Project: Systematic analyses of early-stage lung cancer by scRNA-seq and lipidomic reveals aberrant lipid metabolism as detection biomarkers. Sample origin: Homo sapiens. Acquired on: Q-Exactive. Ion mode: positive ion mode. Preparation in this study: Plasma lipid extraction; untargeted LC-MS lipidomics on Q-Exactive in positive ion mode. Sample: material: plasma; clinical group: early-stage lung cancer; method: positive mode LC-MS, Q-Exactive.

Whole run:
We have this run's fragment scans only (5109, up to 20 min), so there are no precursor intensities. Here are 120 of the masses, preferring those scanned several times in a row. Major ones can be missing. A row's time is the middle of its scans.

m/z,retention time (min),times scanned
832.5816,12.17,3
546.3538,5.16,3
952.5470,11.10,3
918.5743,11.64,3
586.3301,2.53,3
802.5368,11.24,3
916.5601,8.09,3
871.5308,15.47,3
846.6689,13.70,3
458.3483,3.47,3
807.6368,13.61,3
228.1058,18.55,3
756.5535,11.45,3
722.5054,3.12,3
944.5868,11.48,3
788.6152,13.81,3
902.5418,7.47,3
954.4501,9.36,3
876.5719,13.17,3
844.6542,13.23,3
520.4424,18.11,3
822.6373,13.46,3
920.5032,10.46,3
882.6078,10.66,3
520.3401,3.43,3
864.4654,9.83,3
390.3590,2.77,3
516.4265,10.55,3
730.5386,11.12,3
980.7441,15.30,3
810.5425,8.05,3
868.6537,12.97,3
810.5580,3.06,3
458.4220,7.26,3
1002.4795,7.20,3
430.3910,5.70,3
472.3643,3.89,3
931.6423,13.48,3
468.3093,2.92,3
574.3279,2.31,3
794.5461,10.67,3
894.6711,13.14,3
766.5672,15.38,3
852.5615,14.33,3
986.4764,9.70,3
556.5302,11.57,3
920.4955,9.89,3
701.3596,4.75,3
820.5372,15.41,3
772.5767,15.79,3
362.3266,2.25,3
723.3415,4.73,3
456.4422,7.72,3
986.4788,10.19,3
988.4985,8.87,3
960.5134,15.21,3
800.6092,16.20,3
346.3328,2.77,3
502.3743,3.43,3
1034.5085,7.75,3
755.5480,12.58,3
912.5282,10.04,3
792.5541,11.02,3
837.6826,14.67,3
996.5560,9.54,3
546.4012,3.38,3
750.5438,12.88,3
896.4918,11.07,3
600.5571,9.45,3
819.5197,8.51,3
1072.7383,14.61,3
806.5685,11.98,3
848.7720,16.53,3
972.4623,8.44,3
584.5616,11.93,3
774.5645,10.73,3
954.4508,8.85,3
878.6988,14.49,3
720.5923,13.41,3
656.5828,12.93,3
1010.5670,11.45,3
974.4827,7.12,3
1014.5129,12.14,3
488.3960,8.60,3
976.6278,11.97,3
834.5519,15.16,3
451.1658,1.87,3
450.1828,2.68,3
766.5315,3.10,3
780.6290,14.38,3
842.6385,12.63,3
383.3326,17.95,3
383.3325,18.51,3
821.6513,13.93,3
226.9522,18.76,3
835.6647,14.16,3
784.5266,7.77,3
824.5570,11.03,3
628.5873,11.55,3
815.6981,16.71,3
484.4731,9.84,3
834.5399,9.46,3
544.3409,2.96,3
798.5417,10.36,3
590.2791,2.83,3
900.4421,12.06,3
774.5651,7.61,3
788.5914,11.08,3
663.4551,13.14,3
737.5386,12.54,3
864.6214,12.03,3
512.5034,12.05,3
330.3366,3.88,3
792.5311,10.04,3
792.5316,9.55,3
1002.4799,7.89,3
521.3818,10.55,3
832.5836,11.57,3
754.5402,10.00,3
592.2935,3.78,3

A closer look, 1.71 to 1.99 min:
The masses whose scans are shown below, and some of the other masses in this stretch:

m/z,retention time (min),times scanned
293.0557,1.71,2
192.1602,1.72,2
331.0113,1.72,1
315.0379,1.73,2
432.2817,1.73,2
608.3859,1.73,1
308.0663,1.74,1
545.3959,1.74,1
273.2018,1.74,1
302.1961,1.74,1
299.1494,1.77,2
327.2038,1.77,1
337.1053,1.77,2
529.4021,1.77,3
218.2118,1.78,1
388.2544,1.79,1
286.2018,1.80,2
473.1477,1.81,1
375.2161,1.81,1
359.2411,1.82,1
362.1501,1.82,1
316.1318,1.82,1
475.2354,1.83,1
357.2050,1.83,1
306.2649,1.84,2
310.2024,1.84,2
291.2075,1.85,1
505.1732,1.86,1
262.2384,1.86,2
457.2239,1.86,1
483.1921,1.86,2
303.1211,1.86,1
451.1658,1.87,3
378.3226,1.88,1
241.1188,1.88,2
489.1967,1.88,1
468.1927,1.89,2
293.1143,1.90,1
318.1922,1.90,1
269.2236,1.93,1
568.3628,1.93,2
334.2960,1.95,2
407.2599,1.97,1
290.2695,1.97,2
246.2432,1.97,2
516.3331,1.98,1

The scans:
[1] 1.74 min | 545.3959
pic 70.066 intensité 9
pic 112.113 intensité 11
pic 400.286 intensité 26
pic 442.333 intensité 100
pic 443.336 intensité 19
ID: Tentative composition C32H53N2O5+.
Peak assignments: 70.066 C4H8N+; 112.113 C7H14N+; 400.286 C25H38NO3+; 442.333 C28H44NO3+

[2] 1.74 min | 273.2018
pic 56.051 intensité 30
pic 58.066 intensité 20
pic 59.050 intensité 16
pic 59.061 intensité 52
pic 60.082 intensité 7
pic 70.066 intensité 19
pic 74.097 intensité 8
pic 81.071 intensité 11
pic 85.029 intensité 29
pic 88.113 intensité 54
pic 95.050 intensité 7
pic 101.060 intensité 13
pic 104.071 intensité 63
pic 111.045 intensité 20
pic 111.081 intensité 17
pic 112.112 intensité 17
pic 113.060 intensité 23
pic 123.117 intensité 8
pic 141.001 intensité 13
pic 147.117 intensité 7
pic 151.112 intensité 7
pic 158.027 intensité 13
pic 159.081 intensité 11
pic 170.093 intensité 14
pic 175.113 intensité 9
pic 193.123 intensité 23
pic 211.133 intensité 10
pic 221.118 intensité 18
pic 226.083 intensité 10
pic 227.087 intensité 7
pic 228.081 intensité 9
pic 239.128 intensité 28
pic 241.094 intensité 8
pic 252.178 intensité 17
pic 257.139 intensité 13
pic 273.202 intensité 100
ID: Fragments with one fitting formula: 112.112 C7H14N+, 88.113 C5H14N+, 81.071 C6H9+, 74.097 C4H12N+, 70.066 C4H8N+, 60.082 C3H10N+, 59.061 C2H7N2+, 59.050 C3H7O+, 58.066 C3H8N+, 56.051 C3H6N+.

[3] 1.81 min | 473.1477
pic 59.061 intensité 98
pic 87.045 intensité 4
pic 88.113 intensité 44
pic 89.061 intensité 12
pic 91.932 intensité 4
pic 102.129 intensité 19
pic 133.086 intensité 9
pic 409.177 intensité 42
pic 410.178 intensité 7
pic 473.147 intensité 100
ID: Fragments with one fitting formula: 102.129 C6H16N+, 89.061 C4H9O2+, 88.113 C5H14N+, 59.061 C2H7N2+.

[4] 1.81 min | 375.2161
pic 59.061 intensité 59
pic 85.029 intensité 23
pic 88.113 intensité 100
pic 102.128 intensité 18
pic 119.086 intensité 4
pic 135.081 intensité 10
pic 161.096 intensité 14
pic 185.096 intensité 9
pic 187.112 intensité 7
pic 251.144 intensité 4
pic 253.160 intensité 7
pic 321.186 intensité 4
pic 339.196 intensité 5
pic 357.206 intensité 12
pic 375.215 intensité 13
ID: Ion formula C22H31O5+; adduct and structure open. Much of the strong signal is not assigned to this ion.

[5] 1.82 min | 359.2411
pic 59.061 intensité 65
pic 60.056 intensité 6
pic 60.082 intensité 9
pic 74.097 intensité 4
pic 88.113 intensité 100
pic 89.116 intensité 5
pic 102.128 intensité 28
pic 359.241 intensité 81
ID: Ion formula C17H36NaO6+; adduct and structure open. Another ion of the same compound would help confirm this. Much of the strong signal is not assigned to this ion.

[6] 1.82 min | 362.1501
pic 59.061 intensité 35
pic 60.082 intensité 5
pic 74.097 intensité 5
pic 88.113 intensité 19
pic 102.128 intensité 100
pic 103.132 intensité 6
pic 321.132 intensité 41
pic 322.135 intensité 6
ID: Tentatively Levofloxacin, CC1COc2c(N3CCN(C)CC3)c(F)cc3c(=O)c(C(=O)O)cn1c23 (C18H20FN3O4, [M+H]+). Likely class: Quinolines and derivatives. A better scan would help confirm this.
Structure candidates for C18H20FN3O4 [M+H]+, most likely first: 70% Levofloxacin, CC1COc2c(N3CCN(C)CC3)c(F)cc3c(=O)c(C(=O)O)cn1c23; 3% COc1c(N2CCNCC2)c(F)cc2c(=O)c(C(=O)O)cn(C3CC3)c12; 3% CC1COc2c(F)c(N3CCN(C)CC3)cc3c(=O)c(C(=O)O)cn1c23; 3% CC1C(C(=O)O)Oc2c(N3CCN(C)CC3)c(F)cc3c(=O)ccn1c23; 21% other
Peak assignments: 59.061 C2H7N2+; 60.082 C3H10N+; 74.097 C4H12N+; 88.113 C5H14N+; 102.128 C6H16N+

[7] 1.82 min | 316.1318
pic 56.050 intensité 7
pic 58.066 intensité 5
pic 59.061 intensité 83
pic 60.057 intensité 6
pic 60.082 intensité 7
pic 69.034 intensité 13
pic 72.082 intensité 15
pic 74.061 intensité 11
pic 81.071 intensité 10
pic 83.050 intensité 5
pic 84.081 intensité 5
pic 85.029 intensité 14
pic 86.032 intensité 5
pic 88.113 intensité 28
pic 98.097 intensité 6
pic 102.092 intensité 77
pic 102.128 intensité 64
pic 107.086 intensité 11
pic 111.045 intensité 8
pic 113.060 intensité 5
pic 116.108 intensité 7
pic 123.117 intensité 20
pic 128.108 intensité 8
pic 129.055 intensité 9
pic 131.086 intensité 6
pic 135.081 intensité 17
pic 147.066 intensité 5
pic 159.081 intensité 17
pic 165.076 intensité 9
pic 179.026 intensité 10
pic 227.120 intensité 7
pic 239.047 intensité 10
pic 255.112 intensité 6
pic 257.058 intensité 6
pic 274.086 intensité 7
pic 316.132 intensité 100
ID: Fragments with one fitting formula: 131.086 C10H11+, 123.117 C9H15+, 107.086 C8H11+, 102.128 C6H16N+, 98.097 C6H12N+, 88.113 C5H14N+, 85.029 C4H5O2+, 84.081 C5H10N+, 81.071 C6H9+, 74.061 C3H8NO+, 72.082 C4H10N+, 60.082 C3H10N+, 59.061 C2H7N2+, 58.066 C3H8N+, 56.050 C3H6N+.

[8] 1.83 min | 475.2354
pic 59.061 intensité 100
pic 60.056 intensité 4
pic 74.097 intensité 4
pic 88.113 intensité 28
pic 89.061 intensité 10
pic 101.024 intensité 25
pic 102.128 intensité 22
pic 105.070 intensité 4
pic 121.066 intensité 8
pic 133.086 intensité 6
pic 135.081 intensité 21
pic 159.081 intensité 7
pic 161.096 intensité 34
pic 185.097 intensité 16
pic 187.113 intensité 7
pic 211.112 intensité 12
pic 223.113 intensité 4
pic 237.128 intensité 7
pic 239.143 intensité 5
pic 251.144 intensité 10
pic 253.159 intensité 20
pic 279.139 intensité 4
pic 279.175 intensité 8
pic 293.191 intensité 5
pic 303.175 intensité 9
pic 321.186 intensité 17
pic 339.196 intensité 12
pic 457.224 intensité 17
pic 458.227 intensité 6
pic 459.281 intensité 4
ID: Tentatively Methylprednisolone hemisuccinate, CC1CC2C(C(O)CC3(C)C2CCC3(O)C(=O)COC(=O)CCC(=O)O)C2(C)C=CC(=O)C=C12 (C26H34O8, [M+H]+). Likely class: Steroids and steroid derivatives.
Structure candidates for C26H34O8 [M+H]+, most likely first: 54% Methylprednisolone hemisuccinate, CC1CC2C(C(O)CC3(C)C2CCC3(O)C(=O)COC(=O)CCC(=O)O)C2(C)C=CC(=O)C=C12; 10% CC1CC2C(C(OC(=O)CCC(=O)O)CC3(C)C2CCC3(O)C(=O)CO)C2(C)C=CC(=O)C=C12; 9% CC1CC2C(C(O)CC3(C)C2CCC3(OC(=O)CCC(=O)O)C(=O)CO)C2(C)C=CC(=O)C=C12; 4% CC1=CC(=O)C=C2CCC3C(C(O)CC4(C)C3CCC4(O)C(=O)COC(=O)CCC(=O)O)C12C; 23% other
Peak assignments: 89.061 C4H9O2+; 101.024 C4H5O3+; 105.070 C8H9+; 121.066 C8H9O+; 133.086 C6H13O3+; 135.081 C9H11O+; 159.081 C11H11O+; 161.096 C11H13O+; 185.097 C13H13O+; 187.113 C13H15O+; 211.112 C15H15O+; 223.113 C16H15O+; 237.128 C17H17O+; 239.143 C17H19O+; 251.144 C18H19O+; 253.159 C18H21O+; 279.139 C19H19O2+; 279.175 C20H23O+; 293.191 C21H25O+; 321.186 C22H25O2+; 339.196 C22H27O3+; 457.224 C26H33O7+ loss of H2O

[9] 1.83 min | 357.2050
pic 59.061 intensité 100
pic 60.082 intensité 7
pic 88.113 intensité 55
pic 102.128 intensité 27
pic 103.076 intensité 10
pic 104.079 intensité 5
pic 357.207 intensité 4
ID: Tentative composition C22H29O4+. Another ion of the same compound would help confirm this. Much of the strong signal is not assigned to this ion.

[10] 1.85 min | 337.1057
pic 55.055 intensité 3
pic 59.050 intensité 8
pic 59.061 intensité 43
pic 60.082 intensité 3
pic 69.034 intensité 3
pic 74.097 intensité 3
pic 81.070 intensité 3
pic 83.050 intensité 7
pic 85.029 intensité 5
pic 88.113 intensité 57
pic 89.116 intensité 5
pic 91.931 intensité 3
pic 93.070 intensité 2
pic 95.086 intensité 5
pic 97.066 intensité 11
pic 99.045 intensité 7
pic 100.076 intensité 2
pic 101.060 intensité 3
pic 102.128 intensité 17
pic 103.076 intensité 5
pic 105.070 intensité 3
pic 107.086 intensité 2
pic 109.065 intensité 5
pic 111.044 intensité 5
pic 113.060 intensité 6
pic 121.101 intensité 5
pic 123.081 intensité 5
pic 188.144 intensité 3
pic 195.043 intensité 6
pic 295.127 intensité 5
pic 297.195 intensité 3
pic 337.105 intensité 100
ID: Tentative composition C15H22KO6+. Another ion of the same compound would help confirm this.

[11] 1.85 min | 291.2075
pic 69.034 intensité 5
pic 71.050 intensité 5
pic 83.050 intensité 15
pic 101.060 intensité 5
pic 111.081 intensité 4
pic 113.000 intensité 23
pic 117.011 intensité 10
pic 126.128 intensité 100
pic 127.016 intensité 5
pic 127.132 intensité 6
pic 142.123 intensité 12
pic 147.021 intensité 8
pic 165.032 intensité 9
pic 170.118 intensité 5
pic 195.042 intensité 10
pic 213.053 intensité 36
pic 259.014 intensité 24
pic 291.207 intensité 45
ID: Ion C17H27N2O2+, likely [M+H]+ of C17H26N2O2; structure open.
Peak assignments: 69.034 C4H5O+; 71.050 C4H7O+; 83.050 C5H7O+; 101.060 C5H9O2+; 111.081 C7H11O+; 126.128 C8H16N+; 142.123 C8H16NO+; 170.118 C9H16NO2+; 291.207 C17H27N2O2+ precursor

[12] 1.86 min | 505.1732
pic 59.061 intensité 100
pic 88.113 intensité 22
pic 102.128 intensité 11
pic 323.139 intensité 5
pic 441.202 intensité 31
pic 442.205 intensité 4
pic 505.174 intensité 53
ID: Fragments with one fitting formula: 102.128 C6H16N+, 88.113 C5H14N+, 59.061 C2H7N2+.

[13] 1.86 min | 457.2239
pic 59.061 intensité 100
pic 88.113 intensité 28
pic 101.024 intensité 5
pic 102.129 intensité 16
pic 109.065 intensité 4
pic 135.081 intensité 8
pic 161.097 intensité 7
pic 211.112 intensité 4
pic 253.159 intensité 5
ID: Appears at about the same time as scan 8, and together they fit one molecule, C26H34O8, as [M+H]+ there and [M+H-H2O]+ here. The ion is then C26H33O7+.

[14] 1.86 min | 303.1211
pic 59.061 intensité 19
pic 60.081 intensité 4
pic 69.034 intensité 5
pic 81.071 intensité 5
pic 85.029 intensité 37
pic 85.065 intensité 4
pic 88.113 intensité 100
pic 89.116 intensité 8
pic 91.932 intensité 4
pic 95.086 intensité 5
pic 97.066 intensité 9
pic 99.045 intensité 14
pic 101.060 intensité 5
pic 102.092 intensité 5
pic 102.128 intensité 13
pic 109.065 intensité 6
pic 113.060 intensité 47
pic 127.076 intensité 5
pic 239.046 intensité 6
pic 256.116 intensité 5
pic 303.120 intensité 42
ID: Fragments with one fitting formula: 102.128 C6H16N+, 95.086 C7H11+, 88.113 C5H14N+, 85.029 C4H5O2+, 81.071 C6H9+, 59.061 C2H7N2+.

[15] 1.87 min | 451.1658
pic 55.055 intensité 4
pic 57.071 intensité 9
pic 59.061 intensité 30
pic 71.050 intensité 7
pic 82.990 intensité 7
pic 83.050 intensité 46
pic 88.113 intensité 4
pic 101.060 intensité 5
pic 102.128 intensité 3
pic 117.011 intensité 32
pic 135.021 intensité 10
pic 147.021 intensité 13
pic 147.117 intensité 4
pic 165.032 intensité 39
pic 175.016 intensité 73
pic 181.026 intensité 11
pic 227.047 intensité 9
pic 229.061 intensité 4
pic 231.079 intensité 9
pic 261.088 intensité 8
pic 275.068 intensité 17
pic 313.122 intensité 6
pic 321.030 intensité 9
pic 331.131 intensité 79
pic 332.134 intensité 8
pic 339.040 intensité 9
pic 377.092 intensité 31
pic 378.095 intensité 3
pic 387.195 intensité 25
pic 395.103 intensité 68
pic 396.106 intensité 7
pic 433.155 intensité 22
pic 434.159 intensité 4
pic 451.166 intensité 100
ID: Tentative composition C19H33O8P2+.
Peak assignments: 55.055 C4H7+; 57.071 C4H9+; 71.050 C4H7O+; 82.990 H4O3P+; 83.050 C5H7O+; 101.060 C5H9O2+; 135.021 C4H8O3P+; 147.021 C5H8O3P+; 147.117 C11H15+; 165.032 C5H10O4P+; 175.016 C6H8O4P+; 181.026 C5H10O5P+; 227.047 C10H12O4P+; 231.079 C10H16O4P+; 313.122 C15H22O5P+; 321.030 C11H15O7P2+; 339.040 C11H17O8P2+; 377.092 C15H23O7P2+ loss of C4H10O; 395.103 C15H25O8P2+ loss of C4H8; 433.155 C19H31O7P2+ loss of H2O; 451.166 C19H33O8P2+ precursor

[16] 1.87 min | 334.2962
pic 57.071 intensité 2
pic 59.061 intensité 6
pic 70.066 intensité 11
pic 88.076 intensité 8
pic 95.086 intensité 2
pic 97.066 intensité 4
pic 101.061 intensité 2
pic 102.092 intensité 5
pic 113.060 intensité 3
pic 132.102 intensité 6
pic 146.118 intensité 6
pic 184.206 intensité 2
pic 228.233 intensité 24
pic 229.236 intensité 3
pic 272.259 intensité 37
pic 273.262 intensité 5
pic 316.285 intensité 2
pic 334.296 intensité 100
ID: Tentatively 2-[2-[decyl-[2-(2-hydroxyethoxy)ethyl]amino]ethoxy]ethanol, CCCCCCCCCCN(CCOCCO)CCOCCO or a related isomer (C18H39NO4, [M+H]+). Likely class: Organonitrogen compounds.
Peak assignments: 57.071 C4H9+; 70.066 C4H8N+; 88.076 C4H10NO+; 95.086 C7H11+; 97.066 C6H9O+; 101.061 C5H9O2+; 102.092 C5H12NO+; 113.060 C6H9O2+; 132.102 C6H14NO2+; 146.118 C7H16NO2+; 184.206 C12H26N+; 228.233 C14H30NO+; 272.259 C16H34NO2+ loss of C2H6O2; 316.285 C18H38NO3+ loss of H2O; 334.296 C18H40NO4+ precursor

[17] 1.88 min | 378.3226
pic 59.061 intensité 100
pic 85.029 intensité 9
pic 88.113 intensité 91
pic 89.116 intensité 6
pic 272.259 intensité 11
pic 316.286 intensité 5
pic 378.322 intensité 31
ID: Ion formula C20H44NO5+; adduct and structure open. Likely class: Organonitrogen compounds. A better scan would help confirm this.
Peak assignments: 85.029 C4H5O2+; 88.113 C5H14N+; 272.259 C16H34NO2+; 316.286 C18H38NO3+ loss of C2H6O2; 378.322 C20H44NO5+ precursor

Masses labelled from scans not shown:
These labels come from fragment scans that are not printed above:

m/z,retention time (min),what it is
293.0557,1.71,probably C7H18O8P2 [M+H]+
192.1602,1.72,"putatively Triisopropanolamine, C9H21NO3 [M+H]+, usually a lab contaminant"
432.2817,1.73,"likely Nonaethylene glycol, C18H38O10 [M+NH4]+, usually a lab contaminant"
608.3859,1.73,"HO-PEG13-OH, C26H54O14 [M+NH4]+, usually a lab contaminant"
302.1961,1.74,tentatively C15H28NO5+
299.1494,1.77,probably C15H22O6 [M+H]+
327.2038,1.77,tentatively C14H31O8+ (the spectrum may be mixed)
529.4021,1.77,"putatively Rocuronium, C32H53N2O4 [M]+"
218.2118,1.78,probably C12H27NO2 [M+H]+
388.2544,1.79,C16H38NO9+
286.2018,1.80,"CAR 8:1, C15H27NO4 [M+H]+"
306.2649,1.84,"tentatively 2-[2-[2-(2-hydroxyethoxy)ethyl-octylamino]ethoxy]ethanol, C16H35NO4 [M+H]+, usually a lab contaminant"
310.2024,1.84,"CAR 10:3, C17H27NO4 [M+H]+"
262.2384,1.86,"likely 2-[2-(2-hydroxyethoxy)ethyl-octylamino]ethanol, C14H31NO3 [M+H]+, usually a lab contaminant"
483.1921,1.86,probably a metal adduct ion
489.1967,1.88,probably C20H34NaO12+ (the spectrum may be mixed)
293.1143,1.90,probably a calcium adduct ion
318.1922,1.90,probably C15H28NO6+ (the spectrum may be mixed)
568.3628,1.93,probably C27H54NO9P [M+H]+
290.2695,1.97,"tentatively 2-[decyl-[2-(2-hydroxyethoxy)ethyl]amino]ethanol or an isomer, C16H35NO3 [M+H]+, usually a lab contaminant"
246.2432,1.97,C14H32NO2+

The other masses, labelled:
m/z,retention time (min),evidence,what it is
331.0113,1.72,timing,probably [M+K]+ of the molecule that gives 293.0557 (C7H18O8P2)
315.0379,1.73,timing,probably [M+Na]+ of the molecule that gives 293.0557 (C7H18O8P2)
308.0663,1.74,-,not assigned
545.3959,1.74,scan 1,tentatively C32H53N2O5+
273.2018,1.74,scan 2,not assigned
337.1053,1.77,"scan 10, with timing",probably [M+K]+ of the molecule that gives 299.1494 (C15H22O6)
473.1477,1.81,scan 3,not assigned
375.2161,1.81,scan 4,probably C22H31O5+ (the spectrum may be mixed)
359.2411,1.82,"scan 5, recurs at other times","probably C17H36NaO6+ (the spectrum may be mixed) (perhaps background, or a peak's tail)"
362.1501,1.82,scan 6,"tentatively Levofloxacin, C18H20FN3O4 [M+H]+"
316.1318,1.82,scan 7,not assigned
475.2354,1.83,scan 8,"tentatively Methylprednisolone hemisuccinate, C26H34O8 [M+H]+"
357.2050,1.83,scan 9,tentatively C22H29O4+ (the spectrum may be mixed)
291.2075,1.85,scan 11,probably C17H26N2O2 [M+H]+
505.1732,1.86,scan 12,not assigned
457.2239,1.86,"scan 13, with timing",probably [M+H-H2O]+ of the molecule that gives 475.2354 (tentatively Methylprednisolone hemisuccinate)
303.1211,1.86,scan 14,not assigned
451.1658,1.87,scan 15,tentatively C19H33O8P2+
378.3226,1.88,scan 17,probably C20H44NO5+
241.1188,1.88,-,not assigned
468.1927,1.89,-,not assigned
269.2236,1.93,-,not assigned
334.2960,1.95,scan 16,"tentatively 2-[2-[decyl-[2-(2-hydroxyethoxy)ethyl]amino]ethoxy]ethanol or an isomer, C18H39NO4 [M+H]+, usually a lab contaminant"
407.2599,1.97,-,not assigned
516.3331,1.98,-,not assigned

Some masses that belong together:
- At 1.71 min, 3 masses probably come from one molecule, C7H18O8P2: 293.0557 [M+H]+, 315.0379 [M+Na]+ and 331.0113 [M+K]+.
- At 1.77 min, 2 masses probably come from one molecule, C15H22O6: 299.1494 [M+H]+ and 337.1053 [M+K]+.
- At 1.83 min, 2 masses probably come from one molecule, tentatively Methylprednisolone hemisuccinate (C26H34O8): 475.2354 [M+H]+ and 457.2239 [M+H-H2O]+.